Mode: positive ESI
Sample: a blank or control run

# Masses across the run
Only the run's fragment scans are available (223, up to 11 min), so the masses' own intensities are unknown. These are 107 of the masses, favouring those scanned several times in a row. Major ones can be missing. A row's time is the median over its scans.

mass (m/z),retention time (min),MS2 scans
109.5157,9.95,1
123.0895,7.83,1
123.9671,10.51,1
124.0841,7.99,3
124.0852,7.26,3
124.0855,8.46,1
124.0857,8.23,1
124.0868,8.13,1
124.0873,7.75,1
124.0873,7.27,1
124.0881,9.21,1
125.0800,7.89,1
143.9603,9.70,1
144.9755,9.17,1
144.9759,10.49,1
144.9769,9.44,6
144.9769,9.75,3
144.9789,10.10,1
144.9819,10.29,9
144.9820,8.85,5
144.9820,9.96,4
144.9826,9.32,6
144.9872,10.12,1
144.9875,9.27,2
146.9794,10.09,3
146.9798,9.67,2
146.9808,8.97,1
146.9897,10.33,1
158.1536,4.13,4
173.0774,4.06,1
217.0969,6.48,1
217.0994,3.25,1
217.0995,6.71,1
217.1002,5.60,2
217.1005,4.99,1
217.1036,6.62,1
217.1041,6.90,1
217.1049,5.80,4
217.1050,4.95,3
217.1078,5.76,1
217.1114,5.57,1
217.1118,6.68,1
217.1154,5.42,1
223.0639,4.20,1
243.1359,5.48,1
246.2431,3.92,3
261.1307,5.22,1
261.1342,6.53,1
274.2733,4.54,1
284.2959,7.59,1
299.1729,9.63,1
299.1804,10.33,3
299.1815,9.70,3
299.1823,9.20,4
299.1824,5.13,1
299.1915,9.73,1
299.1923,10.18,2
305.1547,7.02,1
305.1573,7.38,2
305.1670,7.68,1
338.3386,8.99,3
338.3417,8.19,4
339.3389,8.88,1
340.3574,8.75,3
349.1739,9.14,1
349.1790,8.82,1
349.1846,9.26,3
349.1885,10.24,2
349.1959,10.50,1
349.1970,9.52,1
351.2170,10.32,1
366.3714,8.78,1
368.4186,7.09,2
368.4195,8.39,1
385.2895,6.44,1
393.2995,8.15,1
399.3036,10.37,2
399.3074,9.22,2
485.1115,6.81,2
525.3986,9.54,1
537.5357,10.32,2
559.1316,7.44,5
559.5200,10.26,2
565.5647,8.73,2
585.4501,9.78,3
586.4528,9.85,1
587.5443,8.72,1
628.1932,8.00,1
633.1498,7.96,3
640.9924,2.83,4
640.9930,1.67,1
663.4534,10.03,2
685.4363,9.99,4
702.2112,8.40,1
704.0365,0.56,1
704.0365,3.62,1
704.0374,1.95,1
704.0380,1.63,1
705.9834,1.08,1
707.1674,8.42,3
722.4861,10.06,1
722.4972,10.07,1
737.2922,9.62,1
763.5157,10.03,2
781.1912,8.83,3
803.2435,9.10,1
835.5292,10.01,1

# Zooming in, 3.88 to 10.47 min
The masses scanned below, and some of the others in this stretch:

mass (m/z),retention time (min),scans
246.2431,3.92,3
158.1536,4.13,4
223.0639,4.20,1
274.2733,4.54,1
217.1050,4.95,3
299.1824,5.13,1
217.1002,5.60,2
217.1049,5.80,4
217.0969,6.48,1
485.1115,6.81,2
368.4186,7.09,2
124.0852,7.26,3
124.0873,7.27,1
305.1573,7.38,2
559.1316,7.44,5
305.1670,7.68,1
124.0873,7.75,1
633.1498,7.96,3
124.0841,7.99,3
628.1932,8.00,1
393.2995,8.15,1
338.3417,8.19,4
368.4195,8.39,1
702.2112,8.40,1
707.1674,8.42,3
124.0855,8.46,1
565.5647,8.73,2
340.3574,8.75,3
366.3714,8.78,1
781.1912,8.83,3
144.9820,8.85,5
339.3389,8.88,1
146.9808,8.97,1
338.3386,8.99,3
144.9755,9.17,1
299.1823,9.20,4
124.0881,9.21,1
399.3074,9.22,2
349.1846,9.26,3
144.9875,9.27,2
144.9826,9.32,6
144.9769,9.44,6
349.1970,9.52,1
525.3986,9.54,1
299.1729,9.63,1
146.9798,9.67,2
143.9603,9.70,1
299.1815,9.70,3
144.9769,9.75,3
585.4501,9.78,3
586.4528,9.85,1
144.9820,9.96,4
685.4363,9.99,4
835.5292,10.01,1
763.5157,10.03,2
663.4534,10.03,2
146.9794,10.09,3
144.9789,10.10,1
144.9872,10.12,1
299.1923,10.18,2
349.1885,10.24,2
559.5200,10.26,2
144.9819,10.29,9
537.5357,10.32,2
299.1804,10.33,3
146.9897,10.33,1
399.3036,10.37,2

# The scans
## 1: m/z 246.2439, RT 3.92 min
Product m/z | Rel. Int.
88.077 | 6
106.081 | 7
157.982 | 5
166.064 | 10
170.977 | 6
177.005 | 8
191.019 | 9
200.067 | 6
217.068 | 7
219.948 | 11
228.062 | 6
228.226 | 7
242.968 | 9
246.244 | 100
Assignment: Ion formula C14H32NO2+; adduct and structure open. This scan alone may not settle the call.

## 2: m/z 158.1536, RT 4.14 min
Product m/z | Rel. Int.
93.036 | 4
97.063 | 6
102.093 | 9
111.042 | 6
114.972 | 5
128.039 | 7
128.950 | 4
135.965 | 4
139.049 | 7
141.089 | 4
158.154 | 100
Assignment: Ion formula probably C9H20NO+. This scan alone may not settle the call.

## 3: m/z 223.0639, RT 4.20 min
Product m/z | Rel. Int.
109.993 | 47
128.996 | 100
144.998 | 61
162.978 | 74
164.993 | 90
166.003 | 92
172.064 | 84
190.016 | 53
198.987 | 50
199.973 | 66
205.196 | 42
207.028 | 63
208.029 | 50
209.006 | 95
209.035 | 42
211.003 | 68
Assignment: Likely siloxane background ion. This scan alone may not settle the call. (p = 0.93)

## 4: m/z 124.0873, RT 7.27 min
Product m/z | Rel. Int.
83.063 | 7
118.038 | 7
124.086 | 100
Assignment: Ion formula probably C6H10N3+. This scan alone may not settle the call.

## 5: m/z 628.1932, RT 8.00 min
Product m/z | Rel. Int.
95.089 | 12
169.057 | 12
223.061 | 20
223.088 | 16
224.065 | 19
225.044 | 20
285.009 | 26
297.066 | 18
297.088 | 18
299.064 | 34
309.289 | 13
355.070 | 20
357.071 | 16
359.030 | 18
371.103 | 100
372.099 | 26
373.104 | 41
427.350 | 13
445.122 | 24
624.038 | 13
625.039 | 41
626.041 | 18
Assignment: Likely siloxane background ion. This scan alone may not settle the call. (p = 0.88)

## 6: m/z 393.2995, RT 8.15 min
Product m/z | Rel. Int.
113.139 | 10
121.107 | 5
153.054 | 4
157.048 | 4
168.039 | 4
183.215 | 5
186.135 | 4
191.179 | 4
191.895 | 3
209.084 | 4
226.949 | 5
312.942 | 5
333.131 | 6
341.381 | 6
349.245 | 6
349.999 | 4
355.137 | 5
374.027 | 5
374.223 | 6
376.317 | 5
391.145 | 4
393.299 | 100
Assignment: Ion formula probably C22H42NaO4+. This scan alone may not settle the call.

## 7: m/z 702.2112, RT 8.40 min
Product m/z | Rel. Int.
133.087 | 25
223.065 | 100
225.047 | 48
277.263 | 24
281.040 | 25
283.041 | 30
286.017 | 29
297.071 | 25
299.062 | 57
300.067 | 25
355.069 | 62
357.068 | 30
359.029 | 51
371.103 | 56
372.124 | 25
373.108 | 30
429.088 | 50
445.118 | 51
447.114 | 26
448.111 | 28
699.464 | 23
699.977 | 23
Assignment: Likely siloxane background ion. This scan alone may not settle the call. (p = 0.93)

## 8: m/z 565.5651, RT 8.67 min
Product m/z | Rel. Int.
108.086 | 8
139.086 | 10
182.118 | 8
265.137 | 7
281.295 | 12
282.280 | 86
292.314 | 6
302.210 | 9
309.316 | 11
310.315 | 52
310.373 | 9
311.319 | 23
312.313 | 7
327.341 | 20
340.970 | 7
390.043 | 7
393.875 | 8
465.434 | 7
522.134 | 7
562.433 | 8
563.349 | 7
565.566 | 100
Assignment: [M+H]+ of C36H72N2O2; probably N-[2-(hexadecanoylamino)ethyl]octadecanamide, CCCCCCCCCCCCCCCCCC(=O)NCCNC(=O)CCCCCCCCCCCCCCC or a near isomer. (p = 0.70). Likely class: Fatty Acyls. This scan alone may not settle the call.
Fragment ions:
- 565.566: C36H73N2O2+ precursor
- 282.280: C18H36NO+
- 281.295: C18H37N2+
- 139.086: C7H11N2O+

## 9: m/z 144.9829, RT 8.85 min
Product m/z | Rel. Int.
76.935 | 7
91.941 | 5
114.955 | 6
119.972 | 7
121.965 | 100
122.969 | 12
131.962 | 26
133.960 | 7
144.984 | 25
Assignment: Likely inorganic or metal-containing ion. (p = 0.80)

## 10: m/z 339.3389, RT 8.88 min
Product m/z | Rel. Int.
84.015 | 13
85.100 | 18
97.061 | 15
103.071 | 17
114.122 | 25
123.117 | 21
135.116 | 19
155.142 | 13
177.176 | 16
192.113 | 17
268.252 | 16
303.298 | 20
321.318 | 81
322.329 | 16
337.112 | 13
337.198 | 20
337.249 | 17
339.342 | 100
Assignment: Unknown.

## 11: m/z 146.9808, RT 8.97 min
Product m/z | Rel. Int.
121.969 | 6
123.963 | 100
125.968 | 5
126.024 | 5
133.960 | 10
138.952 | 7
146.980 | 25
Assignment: Likely inorganic or metal-containing ion. (p = 0.80)

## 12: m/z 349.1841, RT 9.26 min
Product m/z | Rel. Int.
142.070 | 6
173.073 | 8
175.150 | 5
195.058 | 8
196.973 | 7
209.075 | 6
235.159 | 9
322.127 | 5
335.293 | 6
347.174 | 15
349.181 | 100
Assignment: Ion formula probably C14H30NaO8+. This scan alone may not settle the call.

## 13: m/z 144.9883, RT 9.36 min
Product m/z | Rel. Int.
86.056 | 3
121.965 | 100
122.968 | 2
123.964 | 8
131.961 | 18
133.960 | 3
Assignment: Likely inorganic or metal-containing ion. (p = 0.80)

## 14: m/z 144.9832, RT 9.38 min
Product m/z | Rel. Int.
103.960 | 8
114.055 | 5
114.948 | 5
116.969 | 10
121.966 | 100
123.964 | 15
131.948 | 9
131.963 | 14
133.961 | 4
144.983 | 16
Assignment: Likely inorganic or metal-containing ion. (p = 0.80)

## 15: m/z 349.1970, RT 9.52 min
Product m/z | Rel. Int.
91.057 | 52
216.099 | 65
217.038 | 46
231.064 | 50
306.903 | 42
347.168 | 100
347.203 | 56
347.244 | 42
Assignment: Ion formula probably C18H30NaO5+. This scan alone may not settle the call.

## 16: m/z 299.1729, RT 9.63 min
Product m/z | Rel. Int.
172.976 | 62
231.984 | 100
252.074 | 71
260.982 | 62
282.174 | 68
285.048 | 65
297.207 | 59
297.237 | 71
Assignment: Ion formula probably C16H24N2NaO2+. This scan alone may not settle the call.

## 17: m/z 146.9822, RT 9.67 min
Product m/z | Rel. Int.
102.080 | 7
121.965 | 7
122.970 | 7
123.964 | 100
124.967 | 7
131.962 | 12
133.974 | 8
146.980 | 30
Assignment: Likely inorganic or metal-containing ion. (p = 0.80)

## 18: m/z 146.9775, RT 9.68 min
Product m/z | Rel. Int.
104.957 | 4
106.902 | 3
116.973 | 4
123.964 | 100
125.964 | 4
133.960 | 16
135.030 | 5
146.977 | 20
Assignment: Likely inorganic or metal-containing ion. (p = 0.80)

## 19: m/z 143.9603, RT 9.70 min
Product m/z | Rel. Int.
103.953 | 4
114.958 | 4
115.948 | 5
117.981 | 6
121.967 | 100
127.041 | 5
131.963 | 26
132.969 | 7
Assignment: Likely inorganic or metal-containing ion. (p = 0.80)

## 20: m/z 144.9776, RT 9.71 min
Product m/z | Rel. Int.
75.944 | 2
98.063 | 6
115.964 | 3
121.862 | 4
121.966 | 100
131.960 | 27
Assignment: Likely inorganic or metal-containing ion. (p = 0.80)

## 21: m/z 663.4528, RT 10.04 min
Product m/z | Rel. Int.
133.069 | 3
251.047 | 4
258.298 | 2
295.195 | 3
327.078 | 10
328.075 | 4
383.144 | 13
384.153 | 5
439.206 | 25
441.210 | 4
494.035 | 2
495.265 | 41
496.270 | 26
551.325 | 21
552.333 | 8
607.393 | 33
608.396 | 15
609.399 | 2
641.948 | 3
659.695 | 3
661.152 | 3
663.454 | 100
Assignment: [M+H]+ of C42H63O4P, probably Tris(2,4-di-tert-butylphenyl)phosphate, CC(C)(C)c1ccc(OP(=O)(Oc2ccc(C(C)(C)C)cc2C(C)(C)C)Oc2ccc(C(C)(C)C)cc2C(C)(C)C)c(C(C)(C)C)c1.

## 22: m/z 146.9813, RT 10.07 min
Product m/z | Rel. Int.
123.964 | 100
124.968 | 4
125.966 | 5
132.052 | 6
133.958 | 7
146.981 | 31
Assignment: Likely inorganic or metal-containing ion. (p = 0.80)

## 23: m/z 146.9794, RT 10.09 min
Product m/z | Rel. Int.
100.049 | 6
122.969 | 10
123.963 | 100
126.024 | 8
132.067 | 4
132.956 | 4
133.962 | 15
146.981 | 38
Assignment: Likely inorganic or metal-containing ion. (p = 0.80)

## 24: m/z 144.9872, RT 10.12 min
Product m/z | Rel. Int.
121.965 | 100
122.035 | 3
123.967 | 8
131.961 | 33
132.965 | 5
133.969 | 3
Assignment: Likely inorganic or metal-containing ion. This scan alone may not settle the call. (p = 0.78)

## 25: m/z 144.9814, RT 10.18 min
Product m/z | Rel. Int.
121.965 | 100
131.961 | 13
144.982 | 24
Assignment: Likely inorganic or metal-containing ion. (p = 0.80)

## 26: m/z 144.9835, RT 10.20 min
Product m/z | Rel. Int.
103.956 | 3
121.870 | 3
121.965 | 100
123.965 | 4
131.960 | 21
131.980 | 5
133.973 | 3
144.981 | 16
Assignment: Likely inorganic or metal-containing ion. (p = 0.80)

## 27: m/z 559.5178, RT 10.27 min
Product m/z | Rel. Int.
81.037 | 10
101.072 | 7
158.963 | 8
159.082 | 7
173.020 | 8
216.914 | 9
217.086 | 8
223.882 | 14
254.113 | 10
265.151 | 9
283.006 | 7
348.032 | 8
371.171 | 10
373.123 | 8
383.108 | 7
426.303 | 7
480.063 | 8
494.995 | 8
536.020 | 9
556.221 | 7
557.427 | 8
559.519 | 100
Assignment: Ion formula C34H68N2NaO2+; adduct and structure open. This ion alone may not settle the call.

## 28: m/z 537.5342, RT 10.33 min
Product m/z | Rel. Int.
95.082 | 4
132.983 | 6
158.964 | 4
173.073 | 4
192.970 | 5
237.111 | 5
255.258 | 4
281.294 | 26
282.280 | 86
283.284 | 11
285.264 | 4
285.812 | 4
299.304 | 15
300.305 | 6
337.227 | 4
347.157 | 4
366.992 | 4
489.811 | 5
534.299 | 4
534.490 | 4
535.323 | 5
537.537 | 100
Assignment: C34H69N2O2+; most likely C34H68N2O2 as [M+H]+. No structure assigned. (p = 0.78).
Ranked candidates for C34H68N2O2 [M+H]+:
- N-[2-(hexadecanoylamino)ethyl]hexadecanamide, CCCCCCCCCCCCCCCC(=O)NCCNC(=O)CCCCCCCCCCCCCCC 0.34
- 2-hexyl-N-[2-(2-hexyldecanoylamino)ethyl]decanamide, CCCCCCCCC(CCCCCC)C(=O)NCCNC(=O)C(CCCCCC)CCCCCCCC 0.05
- none of these 0.61
Fragment ions:
- 537.537: C34H69N2O2+ precursor
- 299.304: C18H39N2O+
- 282.280: C18H36NO+
- 281.294: C18H37N2+

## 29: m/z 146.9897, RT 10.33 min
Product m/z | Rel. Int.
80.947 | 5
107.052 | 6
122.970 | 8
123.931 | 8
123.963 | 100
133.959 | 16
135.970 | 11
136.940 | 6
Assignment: Likely inorganic or metal-containing ion. (p = 0.80)

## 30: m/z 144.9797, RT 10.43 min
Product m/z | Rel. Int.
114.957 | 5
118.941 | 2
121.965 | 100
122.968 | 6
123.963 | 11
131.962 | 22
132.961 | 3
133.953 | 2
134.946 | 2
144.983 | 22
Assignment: Likely inorganic or metal-containing ion. (p = 0.80)

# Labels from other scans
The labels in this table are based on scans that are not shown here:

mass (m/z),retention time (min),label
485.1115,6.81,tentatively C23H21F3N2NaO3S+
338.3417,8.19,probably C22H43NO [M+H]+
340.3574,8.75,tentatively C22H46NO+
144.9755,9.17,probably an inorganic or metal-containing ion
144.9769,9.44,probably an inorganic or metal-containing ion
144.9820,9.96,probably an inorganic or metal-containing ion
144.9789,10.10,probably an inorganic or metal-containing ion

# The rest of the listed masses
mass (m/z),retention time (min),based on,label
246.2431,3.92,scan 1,probably C14H32NO2+
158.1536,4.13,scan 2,tentatively C9H20NO+
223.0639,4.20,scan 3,probably a siloxane background ion
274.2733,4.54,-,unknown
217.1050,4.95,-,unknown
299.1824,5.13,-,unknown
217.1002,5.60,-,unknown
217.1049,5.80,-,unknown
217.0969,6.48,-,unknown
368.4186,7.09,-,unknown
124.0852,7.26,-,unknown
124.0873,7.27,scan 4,tentatively C6H10N3+
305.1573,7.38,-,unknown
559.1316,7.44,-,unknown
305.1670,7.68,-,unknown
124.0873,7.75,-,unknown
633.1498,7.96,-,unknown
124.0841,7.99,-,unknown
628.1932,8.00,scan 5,probably a siloxane background ion
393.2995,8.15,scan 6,tentatively C22H42NaO4+
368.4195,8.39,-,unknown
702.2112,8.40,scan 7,probably a siloxane background ion
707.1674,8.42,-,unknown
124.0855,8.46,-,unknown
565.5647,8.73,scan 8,"likely N-[2-(hexadecanoylamino)ethyl]octadecanamide or an isomer, C36H72N2O2 [M+H]+, usually a lab contaminant"
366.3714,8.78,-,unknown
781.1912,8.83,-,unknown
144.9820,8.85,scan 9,probably an inorganic or metal-containing ion
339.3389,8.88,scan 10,unknown
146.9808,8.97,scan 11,probably an inorganic or metal-containing ion
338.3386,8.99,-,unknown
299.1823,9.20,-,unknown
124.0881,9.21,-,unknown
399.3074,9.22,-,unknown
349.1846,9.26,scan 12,tentatively C14H30NaO8+
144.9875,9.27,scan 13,probably an inorganic or metal-containing ion
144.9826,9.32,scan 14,probably an inorganic or metal-containing ion
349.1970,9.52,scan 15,tentatively C18H30NaO5+
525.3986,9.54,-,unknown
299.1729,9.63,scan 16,tentatively C16H24N2NaO2+
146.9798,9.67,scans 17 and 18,probably an inorganic or metal-containing ion
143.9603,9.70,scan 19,probably an inorganic or metal-containing ion
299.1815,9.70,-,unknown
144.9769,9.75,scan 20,probably an inorganic or metal-containing ion
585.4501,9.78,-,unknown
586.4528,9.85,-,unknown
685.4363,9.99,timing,"probably [M+Na]+ of the molecule that gives 663.4534 (likely Tris(2,4-di-tert-butylphenyl)phosphate), usually a lab contaminant"
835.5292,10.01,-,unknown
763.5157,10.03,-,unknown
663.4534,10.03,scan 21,"likely Tris(2,4-di-tert-butylphenyl)phosphate, C42H63O4P [M+H]+, usually a lab contaminant"
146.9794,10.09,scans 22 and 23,probably an inorganic or metal-containing ion
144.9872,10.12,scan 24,probably an inorganic or metal-containing ion
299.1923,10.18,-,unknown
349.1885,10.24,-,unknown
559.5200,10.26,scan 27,probably C34H68N2NaO2+
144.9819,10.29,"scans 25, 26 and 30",probably an inorganic or metal-containing ion
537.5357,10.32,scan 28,probably C34H68N2O2 [M+H]+
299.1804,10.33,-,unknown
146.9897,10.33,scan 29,probably an inorganic or metal-containing ion
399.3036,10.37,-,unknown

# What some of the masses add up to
- At 10.03 min, 2 masses probably come from one molecule, likely Tris(2,4-di-tert-butylphenyl)phosphate (C42H63O4P), usually a lab contaminant: 663.4534 [M+H]+ and 685.4363 [M+Na]+.